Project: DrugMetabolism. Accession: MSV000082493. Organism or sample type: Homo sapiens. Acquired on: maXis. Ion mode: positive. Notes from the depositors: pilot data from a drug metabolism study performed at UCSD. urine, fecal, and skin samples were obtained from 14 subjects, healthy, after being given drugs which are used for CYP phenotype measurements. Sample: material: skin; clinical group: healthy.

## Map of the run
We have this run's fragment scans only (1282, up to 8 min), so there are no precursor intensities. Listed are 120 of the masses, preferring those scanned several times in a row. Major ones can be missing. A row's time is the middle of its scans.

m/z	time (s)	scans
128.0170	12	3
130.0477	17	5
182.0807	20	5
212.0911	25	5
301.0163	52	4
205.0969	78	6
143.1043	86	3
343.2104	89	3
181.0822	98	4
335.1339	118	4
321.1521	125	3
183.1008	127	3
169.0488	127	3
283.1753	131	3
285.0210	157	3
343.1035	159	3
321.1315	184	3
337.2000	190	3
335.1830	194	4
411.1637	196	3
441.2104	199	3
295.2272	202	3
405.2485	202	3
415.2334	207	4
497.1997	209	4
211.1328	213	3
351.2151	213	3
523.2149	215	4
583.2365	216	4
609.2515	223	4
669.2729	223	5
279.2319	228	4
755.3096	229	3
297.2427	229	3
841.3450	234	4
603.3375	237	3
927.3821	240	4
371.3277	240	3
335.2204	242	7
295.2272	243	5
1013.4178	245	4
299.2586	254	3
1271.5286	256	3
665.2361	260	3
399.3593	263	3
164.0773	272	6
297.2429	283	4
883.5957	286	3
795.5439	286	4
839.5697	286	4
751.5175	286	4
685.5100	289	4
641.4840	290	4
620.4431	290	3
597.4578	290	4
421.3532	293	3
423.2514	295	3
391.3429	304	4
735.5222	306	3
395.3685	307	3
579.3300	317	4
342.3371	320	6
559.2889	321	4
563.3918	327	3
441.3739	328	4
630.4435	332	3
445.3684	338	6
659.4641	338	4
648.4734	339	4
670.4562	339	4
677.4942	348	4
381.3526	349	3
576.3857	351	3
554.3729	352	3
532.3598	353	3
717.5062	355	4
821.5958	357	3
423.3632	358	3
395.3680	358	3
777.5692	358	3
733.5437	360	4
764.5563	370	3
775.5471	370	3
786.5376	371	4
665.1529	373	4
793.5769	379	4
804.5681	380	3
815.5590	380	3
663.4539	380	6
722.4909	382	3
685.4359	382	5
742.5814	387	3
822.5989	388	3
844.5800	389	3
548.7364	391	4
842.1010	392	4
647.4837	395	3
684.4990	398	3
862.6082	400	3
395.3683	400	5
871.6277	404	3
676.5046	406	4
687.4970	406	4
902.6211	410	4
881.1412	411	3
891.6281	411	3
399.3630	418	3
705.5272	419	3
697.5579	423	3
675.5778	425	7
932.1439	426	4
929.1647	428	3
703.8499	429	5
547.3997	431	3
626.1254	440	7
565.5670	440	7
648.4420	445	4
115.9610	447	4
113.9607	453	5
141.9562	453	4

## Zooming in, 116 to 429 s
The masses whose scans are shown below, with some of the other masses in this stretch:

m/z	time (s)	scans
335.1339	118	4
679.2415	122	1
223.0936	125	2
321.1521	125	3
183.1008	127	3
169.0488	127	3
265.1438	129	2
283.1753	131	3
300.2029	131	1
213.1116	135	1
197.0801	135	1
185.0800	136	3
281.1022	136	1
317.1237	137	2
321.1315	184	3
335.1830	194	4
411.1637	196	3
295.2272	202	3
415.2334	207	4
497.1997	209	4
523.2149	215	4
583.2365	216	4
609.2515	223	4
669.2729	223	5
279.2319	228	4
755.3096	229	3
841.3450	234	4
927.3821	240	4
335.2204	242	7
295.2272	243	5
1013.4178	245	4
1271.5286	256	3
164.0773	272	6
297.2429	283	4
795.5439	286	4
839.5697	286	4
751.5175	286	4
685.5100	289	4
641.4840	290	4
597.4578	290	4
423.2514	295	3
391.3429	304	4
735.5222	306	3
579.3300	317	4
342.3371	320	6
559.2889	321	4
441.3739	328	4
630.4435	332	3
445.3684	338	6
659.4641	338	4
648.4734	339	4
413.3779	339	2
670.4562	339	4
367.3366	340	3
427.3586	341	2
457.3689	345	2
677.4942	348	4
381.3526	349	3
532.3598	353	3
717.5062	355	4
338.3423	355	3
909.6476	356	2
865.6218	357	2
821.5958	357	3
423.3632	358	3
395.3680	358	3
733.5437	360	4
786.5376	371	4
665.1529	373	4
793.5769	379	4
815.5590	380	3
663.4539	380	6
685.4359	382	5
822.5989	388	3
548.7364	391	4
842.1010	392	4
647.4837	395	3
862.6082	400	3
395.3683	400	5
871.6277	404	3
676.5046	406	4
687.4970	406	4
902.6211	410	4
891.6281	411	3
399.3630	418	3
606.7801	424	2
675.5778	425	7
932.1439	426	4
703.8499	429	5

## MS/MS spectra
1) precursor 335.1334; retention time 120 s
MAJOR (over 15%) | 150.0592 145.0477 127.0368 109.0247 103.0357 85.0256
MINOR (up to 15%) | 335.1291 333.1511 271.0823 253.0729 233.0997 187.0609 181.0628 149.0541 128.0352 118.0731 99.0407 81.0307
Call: Tentative formulas, best first: C15H19N4O5+ 0.10. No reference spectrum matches.

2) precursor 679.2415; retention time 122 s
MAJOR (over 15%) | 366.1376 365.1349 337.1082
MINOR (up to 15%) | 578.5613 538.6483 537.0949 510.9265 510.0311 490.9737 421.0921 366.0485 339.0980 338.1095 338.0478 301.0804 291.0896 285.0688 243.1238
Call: Tentative formulas, best first: C36H39O13+ 0.11. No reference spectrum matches.

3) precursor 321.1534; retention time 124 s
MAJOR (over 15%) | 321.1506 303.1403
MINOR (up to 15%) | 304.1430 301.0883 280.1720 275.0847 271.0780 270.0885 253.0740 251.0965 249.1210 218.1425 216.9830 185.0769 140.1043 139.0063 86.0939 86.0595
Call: Mass differences fit H2O to 303.1403. Fragments with one fitting formula: 86.0595 C4H8NO+. No formula scored well. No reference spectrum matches.

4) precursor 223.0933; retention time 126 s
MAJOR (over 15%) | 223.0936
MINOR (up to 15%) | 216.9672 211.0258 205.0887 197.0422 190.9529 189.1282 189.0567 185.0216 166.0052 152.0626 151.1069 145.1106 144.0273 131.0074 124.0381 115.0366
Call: The ion is C10H16NaO4+. A better scan would help confirm this.

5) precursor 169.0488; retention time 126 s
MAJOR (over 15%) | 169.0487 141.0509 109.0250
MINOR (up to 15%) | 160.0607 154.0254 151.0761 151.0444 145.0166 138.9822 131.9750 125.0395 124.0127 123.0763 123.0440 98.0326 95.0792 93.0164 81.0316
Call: C8H9O4+; most likely C8H8O4 as [M+H]+. No structure assigned.

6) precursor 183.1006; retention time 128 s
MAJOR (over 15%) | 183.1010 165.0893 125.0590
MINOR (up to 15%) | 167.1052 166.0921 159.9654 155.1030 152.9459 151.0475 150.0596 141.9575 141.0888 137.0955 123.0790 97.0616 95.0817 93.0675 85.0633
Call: C10H15O3+; most likely C10H14O3 as [M+H]+. No structure assigned. (p = 0.82).
Annotated peaks:
  m/z 85.0633 C5H9O+
  m/z 123.0790 C8H11O+
  m/z 125.0590 C7H9O2+
  m/z 137.0955 C9H13O+
  m/z 141.0888 C8H13O2+
  m/z 165.0893 C10H13O2+
  m/z 183.1010 precursor
Structure candidates for C10H14O3 [M+H]+, most likely first:
  2-(2-oxopropyl)-3-propan-2-yl-2H-furan-5-one, CC(=O)CC1OC(=O)C=C1C(C)C: 21%
  UNII-14V1A0283O, CC(=O)CCC1=CC(=O)OC1(C)C: 4%
  not listed: 75%

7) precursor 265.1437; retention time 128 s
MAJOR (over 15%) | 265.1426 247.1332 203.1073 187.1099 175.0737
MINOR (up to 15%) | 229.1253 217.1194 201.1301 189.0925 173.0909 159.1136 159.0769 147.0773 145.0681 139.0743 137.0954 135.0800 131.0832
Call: C15H21O4+; most likely C15H20O4 as [M+H]+. No structure assigned. (p = 0.75).
Annotated peaks:
  m/z 131.0832 C10H11+
  m/z 135.0800 C9H11O+
  m/z 137.0954 C9H13O+
  m/z 139.0743 C8H11O2+
  m/z 175.0737 C11H11O2+
  m/z 187.1099 C13H15O+
  m/z 203.1073 C13H15O2+
  m/z 217.1194 C14H17O2+
  m/z 247.1332 C15H19O3+
  m/z 265.1426 precursor
Structure candidates for C15H20O4 [M+H]+, most likely first:
  14-Hydroxy-Parthenolide, C=C1C(=O)OC2C1CCC(CO)=CCCC1(C)OC21: 14%
  Coronopilin, C=C1C(=O)OC2C1CCC(C)C1(O)CCC(=O)C21C: 8%
  C=C1C(=O)OC2C1CC(O)C(C)=CCCC1(C)OC21: 6%
  not listed: 72%

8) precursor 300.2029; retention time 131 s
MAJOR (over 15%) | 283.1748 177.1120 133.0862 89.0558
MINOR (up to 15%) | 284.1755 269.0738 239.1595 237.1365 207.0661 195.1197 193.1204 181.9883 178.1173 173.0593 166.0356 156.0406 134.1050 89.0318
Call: Best ion formula, uncertain: C12H30NO7+. This ion alone may not settle the call. (p = 0.61).
Annotated peaks:
  m/z 133.0862 C6H13O3+
  m/z 283.1748 C12H27O7+

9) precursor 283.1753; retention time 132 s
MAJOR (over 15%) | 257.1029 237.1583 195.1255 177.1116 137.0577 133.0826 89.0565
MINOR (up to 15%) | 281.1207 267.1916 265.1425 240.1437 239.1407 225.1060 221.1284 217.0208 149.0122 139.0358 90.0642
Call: The ion is C12H27O7+. Some main peaks are unassigned, so the spectrum may be mixed.

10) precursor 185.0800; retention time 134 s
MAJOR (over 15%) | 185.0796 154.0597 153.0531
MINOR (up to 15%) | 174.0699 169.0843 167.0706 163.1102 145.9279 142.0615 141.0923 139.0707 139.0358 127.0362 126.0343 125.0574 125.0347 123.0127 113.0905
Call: C9H13O4+; most likely C9H12O4 as [M+H]+. No structure assigned. (p = 0.86).
Annotated peaks:
  m/z 125.0574 C7H9O2+
  m/z 153.0531 C8H9O3+
  m/z 167.0706 C9H11O3+
  m/z 185.0796 precursor
Structure candidates for C9H12O4 [M+H]+, most likely first:
  3,4,5-Trimethoxyphenol, COc1cc(O)cc(OC)c1OC: 13%
  6-hydroxy-4-methoxy-4,5,6,7-tetrahydro-1-benzofuran-3-one, COC1CC(O)CC2=C1C(=O)CO2: 6%
  2,4,5-trimethoxyphenol, COc1cc(OC)c(OC)cc1O: 5%
  not listed: 76%

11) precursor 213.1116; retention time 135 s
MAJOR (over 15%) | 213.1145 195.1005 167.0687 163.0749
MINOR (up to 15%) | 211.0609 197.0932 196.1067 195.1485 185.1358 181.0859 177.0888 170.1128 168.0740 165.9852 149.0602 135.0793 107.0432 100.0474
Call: [M+H]+ of C11H16O4; best candidate, uncertain: 4-(3-hydroxypropyl)-2,6-dimethoxyphenol, COc1cc(CCCO)cc(OC)c1O. (p = 0.55). Class: Phenols.
Annotated peaks:
  m/z 135.0793 C9H11O+
  m/z 149.0602 C9H9O2+
  m/z 163.0749 C10H11O2+
  m/z 167.0687 C9H11O3+
  m/z 177.0888 C11H13O2+
  m/z 181.0859 C10H13O3+
  m/z 195.1005 C11H15O3+
Structure candidates for C11H16O4 [M+H]+, most likely first:
  4-(3-hydroxypropyl)-2,6-dimethoxyphenol, COc1cc(CCCO)cc(OC)c1O: 55%
  not listed: 45%

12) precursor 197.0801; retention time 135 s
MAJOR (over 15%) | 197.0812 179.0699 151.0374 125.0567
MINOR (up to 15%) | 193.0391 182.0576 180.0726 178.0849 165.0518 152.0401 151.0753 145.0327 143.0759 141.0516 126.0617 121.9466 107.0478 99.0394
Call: C10H13O4+; most likely C10H12O4 as [M+H]+. No structure assigned. A better scan would help confirm this. (p = 0.89).
Annotated peaks:
  m/z 151.0374 C8H7O3+
  m/z 151.0753 C9H11O2+
  m/z 179.0699 C10H11O3+
  m/z 197.0812 precursor
Structure candidates for C10H12O4 [M+H]+, most likely first:
  beta-Hydroxypropiovanillone, COc1cc(C(=O)CCO)ccc1O: 28%
  Ethyl vanillate, CCOC(=O)c1ccc(O)c(OC)c1: 4%
  2,4'-dihydroxy-3'-methoxypropiophenone, COc1cc(C(=O)C(C)O)ccc1O: 3%
  not listed: 65%

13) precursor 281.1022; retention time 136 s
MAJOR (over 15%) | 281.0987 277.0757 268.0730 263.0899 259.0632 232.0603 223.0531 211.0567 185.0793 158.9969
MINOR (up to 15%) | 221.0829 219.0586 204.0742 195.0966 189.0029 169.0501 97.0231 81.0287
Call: Best ion formula, uncertain: C14H17O6+. May be an in-source fragment. Some main peaks are unassigned, so the spectrum may be mixed.

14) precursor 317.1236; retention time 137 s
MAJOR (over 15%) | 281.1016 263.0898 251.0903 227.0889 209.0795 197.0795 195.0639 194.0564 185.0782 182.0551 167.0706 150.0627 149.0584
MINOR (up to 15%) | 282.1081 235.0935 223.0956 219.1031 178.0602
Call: C14H21O8+; most likely C14H20O8 as [M+H]+. No structure assigned. (p = 0.88).
Annotated peaks:
  m/z 149.0584 C9H9O2+
  m/z 167.0706 C9H11O3+
  m/z 185.0782 C9H13O4+
  m/z 195.0639 C10H11O4+
  m/z 197.0795 C10H13O4+
  m/z 209.0795 C11H13O4+
  m/z 223.0956 C12H15O4+
  m/z 227.0889 C11H15O5+
  m/z 235.0935 C13H15O4+
  m/z 251.0903 C13H15O5+
  m/z 263.0898 C14H15O5+
  m/z 281.1016 C14H17O6+

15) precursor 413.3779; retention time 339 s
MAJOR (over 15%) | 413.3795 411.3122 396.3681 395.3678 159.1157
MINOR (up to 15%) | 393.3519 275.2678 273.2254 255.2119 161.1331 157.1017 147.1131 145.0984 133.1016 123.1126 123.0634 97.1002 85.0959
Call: Best ion formula, uncertain: C29H49O+. (p = 0.87).
Annotated peaks:
  m/z 97.1002 C7H13+
  m/z 133.1016 C10H13+
  m/z 157.1017 C12H13+
  m/z 159.1157 C12H15+
  m/z 161.1331 C12H17+
  m/z 255.2119 C19H27+
  m/z 395.3678 C29H47+
  m/z 413.3795 precursor
Structure candidates for C29H48O [M+H]+, most likely first:
  24-Methylenelophenol, C=C(CCC(C)C1CCC2C3=CCC4C(C)C(O)CCC4(C)C3CCC21C)C(C)C: 11%
  C=C(C)C(CC)CCC(C)C1CCC2C3=CCC4CCCC(O)C4(C)C3CCC21C: 6%
  4,4-dimethyl-8,14-cholestadien-3beta-ol, CC(C)CCCC(C)C1CC=C2C3=C(CCC21C)C1(C)CCC(O)C(C)(C)C1CC3: 5%
  not listed: 78%

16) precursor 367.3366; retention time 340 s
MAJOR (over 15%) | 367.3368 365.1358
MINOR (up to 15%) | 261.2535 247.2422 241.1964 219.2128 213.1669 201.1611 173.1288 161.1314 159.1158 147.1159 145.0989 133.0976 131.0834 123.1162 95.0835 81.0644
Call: Best ion formula, uncertain: C27H43+.

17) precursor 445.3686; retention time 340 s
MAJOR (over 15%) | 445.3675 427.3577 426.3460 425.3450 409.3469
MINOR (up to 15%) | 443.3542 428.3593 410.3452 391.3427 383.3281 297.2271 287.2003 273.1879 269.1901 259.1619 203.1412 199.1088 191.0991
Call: Best ion formula, uncertain: C29H49O3+. (p = 0.83).
Annotated peaks:
  m/z 199.1088 C14H15O+
  m/z 203.1412 C14H19O+
  m/z 287.2003 C19H27O2+
  m/z 383.3281 C27H43O+
  m/z 409.3469 C29H45O+
  m/z 427.3577 C29H47O2+
  m/z 445.3675 precursor
Structure candidates for C29H48O3 [M+H]+, most likely first:
  23-methylergosta-7, 22-diene-3beta, 5alpha, 6beta-triol, CC(=CC(C)C1CCC2C3=CC(O)C4(O)CC(O)CCC4(C)C3CCC21C)C(C)C(C)C: 6%
  CCC(CCC(C)C1CCC2=C3C(O)C4OC45CC(O)CCC5(C)C3CCC21C)C(C)C: 4%
  CCC(CCC(C)C1CCC2C1(C)CCC1C23C=CC2(CC(O)CCC12C)OO3)C(C)C: 3%
  not listed: 87%

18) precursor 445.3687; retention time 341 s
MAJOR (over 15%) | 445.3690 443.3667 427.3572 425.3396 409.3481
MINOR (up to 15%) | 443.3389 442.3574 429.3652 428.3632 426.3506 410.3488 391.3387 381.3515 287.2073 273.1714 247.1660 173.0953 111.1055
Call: Best ion formula, uncertain: C29H49O3+. (p = 0.81).
Annotated peaks:
  m/z 173.0953 C12H13O+
  m/z 247.1660 C16H23O2+
  m/z 381.3515 C28H45+
  m/z 409.3481 C29H45O+
  m/z 427.3572 C29H47O2+
Structure candidates for C29H48O3 [M+H]+, most likely first:
  CCC(CCC(C)C1CCC2C3=C(CCC21C)C1(C)CCC(O)CC12OC2C3O)C(C)C: 14%
  CCC(CCC(C)C1CCC2C1(C)CCC1C23C=CC2(CC(O)CCC12C)OO3)C(C)C: 7%
  CC(=O)CC(C)CCCC(C)C1CCC2C3CC4OC45CC(O)CCC5(C)C3CCC12C: 3%
  not listed: 76%

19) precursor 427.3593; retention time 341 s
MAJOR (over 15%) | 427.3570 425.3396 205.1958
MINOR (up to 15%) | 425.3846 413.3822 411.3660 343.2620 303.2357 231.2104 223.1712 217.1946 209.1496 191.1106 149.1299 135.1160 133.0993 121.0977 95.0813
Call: Best ion formula, uncertain: C29H47O2+. A better scan would help confirm this.

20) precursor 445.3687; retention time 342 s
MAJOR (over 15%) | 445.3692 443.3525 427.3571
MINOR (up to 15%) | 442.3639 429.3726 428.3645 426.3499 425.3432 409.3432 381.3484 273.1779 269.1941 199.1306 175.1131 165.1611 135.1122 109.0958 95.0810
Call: Best ion formula, uncertain: C29H49O3+.

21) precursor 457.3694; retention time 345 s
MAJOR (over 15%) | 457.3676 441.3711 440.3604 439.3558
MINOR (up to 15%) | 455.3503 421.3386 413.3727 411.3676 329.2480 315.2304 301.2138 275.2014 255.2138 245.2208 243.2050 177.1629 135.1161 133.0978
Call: C30H49O3+; most likely C30H48O3 as [M+H]+. No structure assigned. (p = 0.79).
Annotated peaks:
  m/z 135.1161 C10H15+
  m/z 177.1629 C13H21+
  m/z 275.2014 C18H27O2+
  m/z 301.2138 C20H29O2+
  m/z 315.2304 C21H31O2+
  m/z 329.2480 C22H33O2+
  m/z 413.3727 C29H49O+
  m/z 439.3558 C30H47O2+
  m/z 457.3676 precursor

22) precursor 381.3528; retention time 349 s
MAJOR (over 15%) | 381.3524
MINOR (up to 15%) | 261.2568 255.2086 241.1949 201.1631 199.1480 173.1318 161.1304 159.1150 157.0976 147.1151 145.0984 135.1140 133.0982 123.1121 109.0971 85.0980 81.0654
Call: C28H45+; most likely C28H48O2 as [M+H-2H2O]+. No structure assigned. (p = 0.78). Class: Steroids and steroid derivatives.
Annotated peaks:
  m/z 147.1151 C11H15+
  m/z 159.1150 C12H15+
  m/z 161.1304 C12H17+
  m/z 173.1318 C13H17+
  m/z 199.1480 C15H19+
  m/z 201.1631 C15H21+
  m/z 241.1949 C18H25+
  m/z 255.2086 C19H27+
  m/z 261.2568 C19H33+
  m/z 381.3524 precursor
Structure candidates for C28H48O2 [M+H-2H2O]+, most likely first:
  CC(C)C(C)CCC(C)C1CCC2C3C(O)C=C4CC(O)CCC4(C)C3CCC12C: 10%
  not listed: 90%

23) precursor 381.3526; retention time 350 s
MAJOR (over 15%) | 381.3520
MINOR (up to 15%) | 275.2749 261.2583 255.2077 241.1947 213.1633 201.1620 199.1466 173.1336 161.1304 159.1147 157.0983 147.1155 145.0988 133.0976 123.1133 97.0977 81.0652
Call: Best ion formula, uncertain: C28H45+. A better scan would help confirm this. (p = 0.76).
Annotated peaks:
  m/z 145.0988 C11H13+
  m/z 147.1155 C11H15+
  m/z 159.1147 C12H15+
  m/z 161.1304 C12H17+
  m/z 173.1336 C13H17+
  m/z 199.1466 C15H19+
  m/z 201.1620 C15H21+
  m/z 213.1633 C16H21+
  m/z 241.1947 C18H25+
  m/z 255.2077 C19H27+
  m/z 261.2583 C19H33+
  m/z 275.2749 C20H35+
  m/z 381.3520 precursor

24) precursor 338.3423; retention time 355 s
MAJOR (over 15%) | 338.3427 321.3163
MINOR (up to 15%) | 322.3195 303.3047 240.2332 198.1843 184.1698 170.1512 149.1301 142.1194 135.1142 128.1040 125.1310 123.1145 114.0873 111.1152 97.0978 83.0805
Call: Tentatively the lipid FA 22:1 amide (C22H43NO, [M+H]+). (p = 0.50).
Annotated peaks:
  m/z 111.1152 C8H15+
  m/z 125.1310 C9H17+
  m/z 149.1301 C11H17+
  m/z 184.1698 C11H22NO+
  m/z 198.1843 C12H24NO+
  m/z 240.2332 C15H30NO+
  m/z 303.3047 C22H39+
  m/z 321.3163 C22H41O+
  m/z 338.3427 precursor

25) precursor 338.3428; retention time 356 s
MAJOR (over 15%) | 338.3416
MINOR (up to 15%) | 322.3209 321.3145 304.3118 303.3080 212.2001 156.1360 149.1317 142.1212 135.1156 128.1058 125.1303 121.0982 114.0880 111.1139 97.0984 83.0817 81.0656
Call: Likely the lipid FA 22:1 amide (C22H43NO, [M+H]+). (p = 0.77).
Annotated peaks:
  m/z 125.1303 C9H17+
  m/z 128.1058 C7H14NO+
  m/z 135.1156 C10H15+
  m/z 142.1212 C8H16NO+
  m/z 149.1317 C11H17+
  m/z 156.1360 C9H18NO+
  m/z 212.2001 C13H26NO+
  m/z 321.3145 C22H41O+
  m/z 338.3416 precursor

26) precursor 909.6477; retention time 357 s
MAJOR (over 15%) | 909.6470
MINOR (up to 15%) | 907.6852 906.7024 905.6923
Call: Best ion formula, uncertain: C46H94NaO15+. This ion alone may not settle the call.

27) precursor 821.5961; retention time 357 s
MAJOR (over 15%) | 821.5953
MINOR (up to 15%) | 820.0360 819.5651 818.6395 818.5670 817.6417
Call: Best ion formula, uncertain: C42H86NaO13+. This ion alone may not settle the call.

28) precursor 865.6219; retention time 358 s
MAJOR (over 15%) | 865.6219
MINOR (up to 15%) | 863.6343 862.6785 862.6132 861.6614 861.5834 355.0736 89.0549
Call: Best ion formula, uncertain: C44H90NaO14+. This ion alone may not settle the call.

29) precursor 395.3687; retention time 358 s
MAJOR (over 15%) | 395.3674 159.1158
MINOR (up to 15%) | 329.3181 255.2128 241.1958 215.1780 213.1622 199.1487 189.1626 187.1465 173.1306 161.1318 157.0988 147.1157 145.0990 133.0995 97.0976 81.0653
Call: Best ion formula, uncertain: C29H47+. (p = 0.88).
Annotated peaks:
  m/z 133.0995 C10H13+
  m/z 145.0990 C11H13+
  m/z 147.1157 C11H15+
  m/z 157.0988 C12H13+
  m/z 159.1158 C12H15+
  m/z 161.1318 C12H17+
  m/z 173.1306 C13H17+
  m/z 187.1465 C14H19+
  m/z 189.1626 C14H21+
  m/z 199.1487 C15H19+
  m/z 213.1622 C16H21+
  m/z 215.1780 C16H23+
  m/z 241.1958 C18H25+
  m/z 329.3181 C24H41+
  m/z 395.3674 precursor
Structure candidates, most likely first:
  Ikshusterol, CCC(CCC(C)C1CCC2C3C(O)C=C4CC(O)CCC4(C)C3CCC12C)C(C)C as [M+H-2H2O]+: 19%
  Stigmast-4-ene-3,6-diol, CCC(CCC(C)C1CCC2C3CC(O)C4=CC(O)CCC4(C)C3CCC12C)C(C)C as [M+H-2H2O]+: 4%
  CCC(CCC(C)C1CCC2C3C=CC4=CC=CCC4(C)C3CCC12C)C(C)C as [M+H]+: 4%
  not listed: 73%

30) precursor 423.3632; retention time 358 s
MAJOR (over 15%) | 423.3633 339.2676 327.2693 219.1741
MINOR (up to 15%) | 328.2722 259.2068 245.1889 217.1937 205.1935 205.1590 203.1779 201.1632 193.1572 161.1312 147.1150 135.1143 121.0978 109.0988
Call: C30H47O+; most likely C30H46O as [M+H]+. No structure assigned. (p = 0.85).
Annotated peaks:
  m/z 147.1150 C11H15+
  m/z 161.1312 C12H17+
  m/z 193.1572 C13H21O+
  m/z 201.1632 C15H21+
  m/z 203.1779 C15H23+
  m/z 205.1590 C14H21O+
  m/z 205.1935 C15H25+
  m/z 217.1937 C16H25+
  m/z 219.1741 C15H23O+
  m/z 245.1889 C17H25O+
  m/z 259.2068 C18H27O+
  m/z 327.2693 C23H35O+
  m/z 339.2676 C24H35O+
  m/z 423.3633 precursor

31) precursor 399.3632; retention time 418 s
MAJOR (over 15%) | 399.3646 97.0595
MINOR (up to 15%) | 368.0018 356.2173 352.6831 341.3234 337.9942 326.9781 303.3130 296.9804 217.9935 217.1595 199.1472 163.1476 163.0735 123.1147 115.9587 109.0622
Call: Best ion formula, uncertain: C28H47O+. A better scan would help confirm this.

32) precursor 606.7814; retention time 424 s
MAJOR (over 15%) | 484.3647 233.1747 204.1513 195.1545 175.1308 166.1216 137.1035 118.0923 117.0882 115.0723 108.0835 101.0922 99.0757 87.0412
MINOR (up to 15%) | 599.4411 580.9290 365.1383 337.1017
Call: No formula scored well. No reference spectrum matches.

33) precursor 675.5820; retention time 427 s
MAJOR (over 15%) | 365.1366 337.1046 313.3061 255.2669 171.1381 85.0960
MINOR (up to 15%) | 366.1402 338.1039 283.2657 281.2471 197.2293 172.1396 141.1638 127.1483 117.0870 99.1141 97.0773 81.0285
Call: Fragments with one fitting formula: 141.1638 C10H21+, 127.1483 C9H19+. No formula scored well. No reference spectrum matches.

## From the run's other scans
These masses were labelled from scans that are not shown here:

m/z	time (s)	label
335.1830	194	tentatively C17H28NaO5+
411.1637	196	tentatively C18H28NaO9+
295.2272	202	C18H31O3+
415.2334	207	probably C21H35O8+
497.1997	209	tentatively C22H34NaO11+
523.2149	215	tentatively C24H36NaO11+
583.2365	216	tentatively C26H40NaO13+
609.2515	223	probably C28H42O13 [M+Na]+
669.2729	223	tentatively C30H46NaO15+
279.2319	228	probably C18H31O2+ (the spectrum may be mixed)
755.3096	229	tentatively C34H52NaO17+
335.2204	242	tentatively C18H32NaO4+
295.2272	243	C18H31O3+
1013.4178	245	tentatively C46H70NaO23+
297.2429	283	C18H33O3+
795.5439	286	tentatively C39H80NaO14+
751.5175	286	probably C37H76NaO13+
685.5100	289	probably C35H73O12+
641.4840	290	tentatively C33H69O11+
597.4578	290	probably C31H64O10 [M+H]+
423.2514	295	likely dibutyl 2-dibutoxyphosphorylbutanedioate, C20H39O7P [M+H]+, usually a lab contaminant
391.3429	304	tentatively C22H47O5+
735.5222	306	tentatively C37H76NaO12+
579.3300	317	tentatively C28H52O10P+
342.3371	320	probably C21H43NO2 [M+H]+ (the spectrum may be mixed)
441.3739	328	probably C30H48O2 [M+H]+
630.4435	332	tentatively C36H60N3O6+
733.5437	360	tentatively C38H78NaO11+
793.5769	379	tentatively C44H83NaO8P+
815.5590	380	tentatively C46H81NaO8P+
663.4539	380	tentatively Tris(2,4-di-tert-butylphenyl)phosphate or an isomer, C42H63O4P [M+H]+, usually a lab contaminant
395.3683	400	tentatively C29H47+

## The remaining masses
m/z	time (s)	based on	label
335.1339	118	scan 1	unassigned
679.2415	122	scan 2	unassigned
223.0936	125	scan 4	probably C10H16NaO4+
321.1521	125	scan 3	unassigned
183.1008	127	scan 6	probably C10H14O3 [M+H]+
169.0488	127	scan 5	probably C8H8O4 [M+H]+
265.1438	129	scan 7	probably C15H20O4 [M+H]+
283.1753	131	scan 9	probably C12H27O7+ (the spectrum may be mixed), in a PEG-type series, so probably a contaminant
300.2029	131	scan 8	tentatively C12H30NO7+
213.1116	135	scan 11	tentatively 4-(3-hydroxypropyl)-2,6-dimethoxyphenol, C11H16O4 [M+H]+
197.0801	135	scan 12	probably C10H12O4 [M+H]+
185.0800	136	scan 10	probably C9H12O4 [M+H]+
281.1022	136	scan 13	tentatively C14H17O6+ (the spectrum may be mixed)
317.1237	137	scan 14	probably C14H20O8 [M+H]+
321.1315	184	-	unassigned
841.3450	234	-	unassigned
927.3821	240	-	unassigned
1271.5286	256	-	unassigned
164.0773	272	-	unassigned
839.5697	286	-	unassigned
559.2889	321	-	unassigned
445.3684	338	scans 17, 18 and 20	tentatively C29H49O3+
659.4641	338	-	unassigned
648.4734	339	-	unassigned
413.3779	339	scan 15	tentatively C29H49O+
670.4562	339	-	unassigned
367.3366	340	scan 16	tentatively C27H43+
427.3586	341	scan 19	tentatively C29H47O2+
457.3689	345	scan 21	probably C30H48O3 [M+H]+
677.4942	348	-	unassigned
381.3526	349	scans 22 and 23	probably C28H48O2 [M+H-2H2O]+
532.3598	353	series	probably a PEG-type polymer or detergent, in a series with steps of C2H4O
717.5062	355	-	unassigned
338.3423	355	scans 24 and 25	likely FA 22:1 amide, C22H43NO [M+H]+, usually a lab contaminant
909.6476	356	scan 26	tentatively C46H94NaO15+
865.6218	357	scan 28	tentatively C44H90NaO14+
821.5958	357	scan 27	tentatively C42H86NaO13+
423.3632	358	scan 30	probably C30H46O [M+H]+
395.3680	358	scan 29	tentatively C29H47+
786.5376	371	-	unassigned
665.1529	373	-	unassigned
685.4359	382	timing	probably [M+Na]+ of the molecule that gives 663.4539 (tentatively Tris(2,4-di-tert-butylphenyl)phosphate or an isomer), usually a lab contaminant
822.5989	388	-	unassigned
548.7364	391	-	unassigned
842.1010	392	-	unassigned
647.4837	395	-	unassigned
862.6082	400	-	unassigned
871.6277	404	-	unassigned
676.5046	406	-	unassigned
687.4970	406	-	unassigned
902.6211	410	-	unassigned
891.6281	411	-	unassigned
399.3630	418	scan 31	tentatively C28H47O+
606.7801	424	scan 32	unassigned
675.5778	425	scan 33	unassigned
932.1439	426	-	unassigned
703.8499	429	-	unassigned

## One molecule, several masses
- At 380 s, 2 masses probably come from one molecule, tentatively Tris(2,4-di-tert-butylphenyl)phosphate or an isomer (C42H63O4P), usually a lab contaminant: 663.4539 [M+H]+ and 685.4359 [M+Na]+.